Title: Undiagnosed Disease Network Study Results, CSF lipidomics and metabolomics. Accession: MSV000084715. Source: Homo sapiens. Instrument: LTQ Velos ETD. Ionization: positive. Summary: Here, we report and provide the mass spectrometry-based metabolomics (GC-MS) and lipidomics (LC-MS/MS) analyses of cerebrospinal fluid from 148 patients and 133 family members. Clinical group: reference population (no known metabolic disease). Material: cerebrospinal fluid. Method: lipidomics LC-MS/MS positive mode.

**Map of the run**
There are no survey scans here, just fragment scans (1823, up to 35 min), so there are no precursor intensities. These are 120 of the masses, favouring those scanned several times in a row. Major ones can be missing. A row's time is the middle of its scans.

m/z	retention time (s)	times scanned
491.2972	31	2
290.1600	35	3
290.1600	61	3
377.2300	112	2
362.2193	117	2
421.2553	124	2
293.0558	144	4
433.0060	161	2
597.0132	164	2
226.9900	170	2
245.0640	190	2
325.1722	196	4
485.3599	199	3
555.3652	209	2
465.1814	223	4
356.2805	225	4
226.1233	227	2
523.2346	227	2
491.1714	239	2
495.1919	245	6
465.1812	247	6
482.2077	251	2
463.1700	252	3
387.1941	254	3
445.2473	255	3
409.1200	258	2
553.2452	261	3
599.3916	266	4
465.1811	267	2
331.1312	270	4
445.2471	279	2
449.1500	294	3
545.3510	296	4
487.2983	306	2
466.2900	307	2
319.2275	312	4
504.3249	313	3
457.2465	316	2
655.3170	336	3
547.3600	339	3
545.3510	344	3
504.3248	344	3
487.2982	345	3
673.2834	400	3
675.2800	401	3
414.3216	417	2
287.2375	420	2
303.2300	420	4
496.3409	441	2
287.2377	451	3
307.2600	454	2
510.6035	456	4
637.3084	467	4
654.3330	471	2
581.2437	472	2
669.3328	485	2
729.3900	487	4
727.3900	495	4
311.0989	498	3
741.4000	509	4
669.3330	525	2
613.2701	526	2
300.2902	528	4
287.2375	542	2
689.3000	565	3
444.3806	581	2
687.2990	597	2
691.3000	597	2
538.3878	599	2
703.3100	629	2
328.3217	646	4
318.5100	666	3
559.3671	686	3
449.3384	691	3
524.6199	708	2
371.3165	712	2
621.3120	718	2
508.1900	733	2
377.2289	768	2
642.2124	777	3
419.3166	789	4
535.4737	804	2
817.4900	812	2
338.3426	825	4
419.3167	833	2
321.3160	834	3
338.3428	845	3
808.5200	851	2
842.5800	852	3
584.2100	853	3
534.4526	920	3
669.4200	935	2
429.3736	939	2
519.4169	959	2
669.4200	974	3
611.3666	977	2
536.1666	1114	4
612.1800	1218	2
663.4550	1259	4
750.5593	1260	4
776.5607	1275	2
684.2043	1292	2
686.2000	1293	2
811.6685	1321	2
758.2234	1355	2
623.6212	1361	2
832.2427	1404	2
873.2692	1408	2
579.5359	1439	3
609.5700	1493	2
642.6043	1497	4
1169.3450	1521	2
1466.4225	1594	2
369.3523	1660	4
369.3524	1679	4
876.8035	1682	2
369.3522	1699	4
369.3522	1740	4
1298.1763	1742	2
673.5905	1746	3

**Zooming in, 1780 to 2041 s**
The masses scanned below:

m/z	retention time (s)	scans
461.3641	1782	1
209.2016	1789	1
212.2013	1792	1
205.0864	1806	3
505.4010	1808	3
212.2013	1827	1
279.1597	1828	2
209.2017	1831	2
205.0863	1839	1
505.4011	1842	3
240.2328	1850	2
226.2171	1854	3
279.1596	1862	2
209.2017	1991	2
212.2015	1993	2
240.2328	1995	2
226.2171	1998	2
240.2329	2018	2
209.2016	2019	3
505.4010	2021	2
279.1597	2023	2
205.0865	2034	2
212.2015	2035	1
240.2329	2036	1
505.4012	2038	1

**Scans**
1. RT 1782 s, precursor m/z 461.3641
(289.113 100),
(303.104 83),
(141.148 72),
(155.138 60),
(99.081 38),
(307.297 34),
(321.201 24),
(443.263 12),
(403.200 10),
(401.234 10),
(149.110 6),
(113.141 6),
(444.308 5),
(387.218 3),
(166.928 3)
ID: Ion formula probably C29H49O4+. A better scan would help confirm this. Some main peaks are unassigned, so the spectrum may be mixed.

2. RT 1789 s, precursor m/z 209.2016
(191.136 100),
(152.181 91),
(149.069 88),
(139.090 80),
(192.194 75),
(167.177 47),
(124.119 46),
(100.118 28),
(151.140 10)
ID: Ion formula C13H25N2+; adduct and structure open. A better scan would help confirm this.

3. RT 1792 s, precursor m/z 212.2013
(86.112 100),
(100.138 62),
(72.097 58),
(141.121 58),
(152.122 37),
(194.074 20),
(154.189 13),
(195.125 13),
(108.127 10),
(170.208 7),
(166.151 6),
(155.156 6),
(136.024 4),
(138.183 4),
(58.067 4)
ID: Ion formula probably C13H26NO+. Some main peaks are unassigned, so the spectrum may be mixed.

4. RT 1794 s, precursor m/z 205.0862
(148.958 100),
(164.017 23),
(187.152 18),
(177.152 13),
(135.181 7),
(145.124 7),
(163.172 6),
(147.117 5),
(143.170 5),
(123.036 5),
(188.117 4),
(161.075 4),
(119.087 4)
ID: Ion formula probably C12H13O3+. A better scan would help confirm this. Some main peaks are unassigned, so the spectrum may be mixed.

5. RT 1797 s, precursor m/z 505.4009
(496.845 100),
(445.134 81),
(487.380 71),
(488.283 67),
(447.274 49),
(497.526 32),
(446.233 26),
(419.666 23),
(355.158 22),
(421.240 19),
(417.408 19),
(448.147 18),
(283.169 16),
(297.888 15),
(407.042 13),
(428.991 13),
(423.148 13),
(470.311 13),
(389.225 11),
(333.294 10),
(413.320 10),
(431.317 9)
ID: Ion formula probably C30H53N2O4+. A better scan would help confirm this.

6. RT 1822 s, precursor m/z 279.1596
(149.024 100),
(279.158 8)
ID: [M+H]+ of C16H22O4; a weak lead is Dibutyl phthalate, CCCCOC(=O)c1ccccc1C(=O)OCCCC or something close to it. Confidence 0.52.
Peak formulas, by exact mass:
- 149.024 C8H5O3+
- 279.158 C16H23O4+ (precursor)

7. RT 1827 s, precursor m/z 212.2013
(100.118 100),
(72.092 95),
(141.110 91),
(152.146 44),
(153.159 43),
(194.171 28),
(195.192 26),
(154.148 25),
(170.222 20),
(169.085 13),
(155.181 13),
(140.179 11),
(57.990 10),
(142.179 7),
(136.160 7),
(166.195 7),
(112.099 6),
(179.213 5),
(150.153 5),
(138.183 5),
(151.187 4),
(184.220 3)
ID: Ion formula probably C13H26NO+.

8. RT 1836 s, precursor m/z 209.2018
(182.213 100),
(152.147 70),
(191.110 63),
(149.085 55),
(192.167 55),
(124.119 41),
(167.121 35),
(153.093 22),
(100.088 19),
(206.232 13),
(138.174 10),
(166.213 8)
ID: Ion formula C13H25N2+; adduct and structure open. A better scan would help confirm this.

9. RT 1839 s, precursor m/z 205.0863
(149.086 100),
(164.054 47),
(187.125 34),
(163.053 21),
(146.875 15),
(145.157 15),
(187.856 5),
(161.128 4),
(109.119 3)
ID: Ion formula C12H13O3+; adduct and structure open. A better scan would help confirm this. Some main peaks are unassigned, so the spectrum may be mixed.

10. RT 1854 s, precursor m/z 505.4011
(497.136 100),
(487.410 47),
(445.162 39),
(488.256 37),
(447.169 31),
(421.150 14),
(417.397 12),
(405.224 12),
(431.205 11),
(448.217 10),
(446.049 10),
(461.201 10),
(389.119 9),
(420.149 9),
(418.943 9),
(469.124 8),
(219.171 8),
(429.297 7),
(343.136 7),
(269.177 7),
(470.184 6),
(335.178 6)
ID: Ion formula probably C30H53N2O4+. A better scan would help confirm this. Some main peaks are unassigned, so the spectrum may be mixed.

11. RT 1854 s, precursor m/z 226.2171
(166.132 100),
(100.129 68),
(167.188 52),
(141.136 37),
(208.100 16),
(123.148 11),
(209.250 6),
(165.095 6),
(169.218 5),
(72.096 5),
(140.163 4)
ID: Ion formula probably C14H28NO+. A better scan would help confirm this.

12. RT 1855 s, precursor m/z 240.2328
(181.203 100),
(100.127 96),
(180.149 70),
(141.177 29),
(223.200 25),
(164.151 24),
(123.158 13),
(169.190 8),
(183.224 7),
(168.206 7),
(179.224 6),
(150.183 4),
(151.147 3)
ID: Ion formula probably C15H30NO+. A better scan would help confirm this.

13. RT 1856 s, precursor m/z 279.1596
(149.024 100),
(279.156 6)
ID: C16H23O4+; most likely C16H22O4 as [M+H]+. No structure assigned. Confidence 0.86. Class: Benzene and substituted derivatives.
Peak formulas, by exact mass:
- 149.024 C8H5O3+
- 279.156 C16H23O4+ (precursor)
Structure candidates for C16H22O4 [M+H]+, most likely first:
- Dibutyl phthalate, CCCCOC(=O)c1ccccc1C(=O)OCCCC: 35%
- Octyl hydrogen phthalate, CCCCCCCCOC(=O)c1ccccc1C(=O)O: 6%
- Diisobutyl phthalate, CC(C)COC(=O)c1ccccc1C(=O)OCC(C)C: 6%
- not listed: 53%

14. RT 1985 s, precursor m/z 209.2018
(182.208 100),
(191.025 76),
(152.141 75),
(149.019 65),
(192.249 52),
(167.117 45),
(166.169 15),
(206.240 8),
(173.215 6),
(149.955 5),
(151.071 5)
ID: Ion formula C13H25N2+; adduct and structure open. A better scan would help confirm this.

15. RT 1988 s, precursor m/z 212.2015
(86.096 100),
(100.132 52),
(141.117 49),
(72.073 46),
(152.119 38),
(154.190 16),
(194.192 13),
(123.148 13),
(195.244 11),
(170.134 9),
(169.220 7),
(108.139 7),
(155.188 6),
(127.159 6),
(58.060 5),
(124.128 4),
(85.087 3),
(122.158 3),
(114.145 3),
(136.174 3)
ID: Ion formula probably C13H26NO+.

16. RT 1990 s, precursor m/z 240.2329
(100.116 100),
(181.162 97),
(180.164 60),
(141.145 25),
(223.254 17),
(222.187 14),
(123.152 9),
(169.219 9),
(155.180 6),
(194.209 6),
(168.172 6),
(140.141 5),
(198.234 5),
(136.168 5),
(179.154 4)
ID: Ion formula probably C15H30NO+. A better scan would help confirm this.

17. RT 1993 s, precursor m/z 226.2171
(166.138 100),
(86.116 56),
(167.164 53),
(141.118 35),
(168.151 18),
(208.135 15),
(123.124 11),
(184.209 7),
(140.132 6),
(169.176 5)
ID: Ion formula probably C14H28NO+. A better scan would help confirm this.

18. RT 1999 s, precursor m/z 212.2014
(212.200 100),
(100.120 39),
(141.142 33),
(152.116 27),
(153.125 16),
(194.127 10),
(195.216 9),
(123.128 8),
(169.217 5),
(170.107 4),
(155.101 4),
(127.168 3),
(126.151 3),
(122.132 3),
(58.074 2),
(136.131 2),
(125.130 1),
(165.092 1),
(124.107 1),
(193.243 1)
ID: Ion formula probably C13H26NO+. A better scan would help confirm this.

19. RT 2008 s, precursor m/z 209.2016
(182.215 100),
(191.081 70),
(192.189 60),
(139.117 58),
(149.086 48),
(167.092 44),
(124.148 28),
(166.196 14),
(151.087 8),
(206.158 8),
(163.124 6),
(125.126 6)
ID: Reads as siloxane background ion. A better scan would help confirm this. Confidence 0.93.

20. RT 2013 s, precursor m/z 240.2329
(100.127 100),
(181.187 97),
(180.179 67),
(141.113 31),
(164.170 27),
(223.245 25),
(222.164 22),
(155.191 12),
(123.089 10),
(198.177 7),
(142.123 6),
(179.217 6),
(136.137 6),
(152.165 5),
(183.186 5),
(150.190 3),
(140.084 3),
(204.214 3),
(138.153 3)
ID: Ion formula probably C15H30NO+. A better scan would help confirm this.

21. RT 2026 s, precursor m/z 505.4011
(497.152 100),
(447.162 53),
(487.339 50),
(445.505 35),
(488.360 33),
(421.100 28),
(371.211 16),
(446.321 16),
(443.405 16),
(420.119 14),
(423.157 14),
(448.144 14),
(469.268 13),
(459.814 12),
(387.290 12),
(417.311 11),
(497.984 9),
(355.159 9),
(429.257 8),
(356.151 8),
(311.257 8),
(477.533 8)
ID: Ion formula probably C30H53N2O4+. A better scan would help confirm this.

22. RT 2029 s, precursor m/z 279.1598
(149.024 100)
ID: C16H23O4+; most likely C16H22O4 as [M+H]+. No structure assigned. Confidence 0.86.
Peak formulas, by exact mass:
- 149.024 C8H5O3+
Structure candidates for C16H22O4 [M+H]+, most likely first:
- Dibutyl phthalate, CCCCOC(=O)c1ccccc1C(=O)OCCCC: 34%
- Diisobutyl phthalate, CC(C)COC(=O)c1ccccc1C(=O)OCC(C)C: 5%
- Octyl hydrogen phthalate, CCCCCCCCOC(=O)c1ccccc1C(=O)O: 4%
- not listed: 57%

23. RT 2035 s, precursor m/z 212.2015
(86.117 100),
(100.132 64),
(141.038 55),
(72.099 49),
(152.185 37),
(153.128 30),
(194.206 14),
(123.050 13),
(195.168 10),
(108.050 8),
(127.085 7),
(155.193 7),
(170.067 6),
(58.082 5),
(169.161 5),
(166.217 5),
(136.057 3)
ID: Ion formula probably C13H26NO+.

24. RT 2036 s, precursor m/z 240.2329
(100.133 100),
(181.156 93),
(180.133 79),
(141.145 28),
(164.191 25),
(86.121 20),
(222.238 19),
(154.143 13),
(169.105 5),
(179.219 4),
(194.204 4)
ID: Ion formula probably C15H30NO+. A better scan would help confirm this.

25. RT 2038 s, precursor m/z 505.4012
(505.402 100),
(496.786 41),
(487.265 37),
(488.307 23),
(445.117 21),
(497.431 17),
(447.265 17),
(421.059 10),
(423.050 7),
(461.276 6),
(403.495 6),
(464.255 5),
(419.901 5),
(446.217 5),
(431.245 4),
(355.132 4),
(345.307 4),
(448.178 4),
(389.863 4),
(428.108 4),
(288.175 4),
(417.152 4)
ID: Ion formula probably C30H53N2O4+. A better scan would help confirm this.

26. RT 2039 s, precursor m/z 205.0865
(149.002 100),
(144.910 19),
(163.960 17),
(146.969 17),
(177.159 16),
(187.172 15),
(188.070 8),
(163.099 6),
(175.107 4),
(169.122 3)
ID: Ion formula probably C12H13O3+. A better scan would help confirm this. Some main peaks are unassigned, so the spectrum may be mixed.

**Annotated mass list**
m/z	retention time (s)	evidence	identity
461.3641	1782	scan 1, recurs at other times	tentatively C29H49O4+ (the spectrum may be mixed) (perhaps background, or a peak's tail)
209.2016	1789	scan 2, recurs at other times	probably C13H25N2+ (perhaps background, or a peak's tail)
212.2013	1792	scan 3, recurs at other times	tentatively C13H26NO+ (the spectrum may be mixed) (perhaps background, or a peak's tail)
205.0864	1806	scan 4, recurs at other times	tentatively C12H13O3+ (the spectrum may be mixed) (perhaps background, or a peak's tail)
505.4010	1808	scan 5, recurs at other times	tentatively C30H53N2O4+ (perhaps background, or a peak's tail)
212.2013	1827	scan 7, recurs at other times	tentatively C13H26NO+ (perhaps background, or a peak's tail)
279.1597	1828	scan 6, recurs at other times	tentatively Dibutyl phthalate or an isomer, C16H22O4 [M+H]+, usually a lab contaminant (perhaps background, or a peak's tail)
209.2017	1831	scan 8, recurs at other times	probably C13H25N2+ (perhaps background, or a peak's tail)
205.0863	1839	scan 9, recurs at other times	probably C12H13O3+ (the spectrum may be mixed) (perhaps background, or a peak's tail)
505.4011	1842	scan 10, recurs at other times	tentatively C30H53N2O4+ (the spectrum may be mixed) (perhaps background, or a peak's tail)
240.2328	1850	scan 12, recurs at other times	tentatively C15H30NO+ (perhaps background, or a peak's tail)
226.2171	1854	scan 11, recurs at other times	tentatively C14H28NO+ (perhaps background, or a peak's tail)
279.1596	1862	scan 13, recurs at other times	probably C16H22O4 [M+H]+ (perhaps background, or a peak's tail)
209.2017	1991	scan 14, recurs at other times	probably C13H25N2+ (perhaps background, or a peak's tail)
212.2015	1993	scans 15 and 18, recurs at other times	tentatively C13H26NO+ (perhaps background, or a peak's tail)
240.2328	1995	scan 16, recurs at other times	tentatively C15H30NO+ (perhaps background, or a peak's tail)
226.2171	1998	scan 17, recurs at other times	tentatively C14H28NO+ (perhaps background, or a peak's tail)
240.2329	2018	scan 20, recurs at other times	tentatively C15H30NO+ (perhaps background, or a peak's tail)
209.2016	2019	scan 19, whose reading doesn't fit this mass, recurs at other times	not assigned (perhaps background, or a peak's tail)
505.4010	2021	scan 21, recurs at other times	tentatively C30H53N2O4+ (perhaps background, or a peak's tail)
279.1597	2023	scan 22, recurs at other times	probably C16H22O4 [M+H]+ (perhaps background, or a peak's tail)
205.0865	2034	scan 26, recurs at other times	tentatively C12H13O3+ (the spectrum may be mixed) (perhaps background, or a peak's tail)
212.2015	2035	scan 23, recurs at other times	tentatively C13H26NO+ (perhaps background, or a peak's tail)
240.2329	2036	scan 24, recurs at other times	tentatively C15H30NO+ (perhaps background, or a peak's tail)
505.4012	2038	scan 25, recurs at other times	tentatively C30H53N2O4+ (perhaps background, or a peak's tail)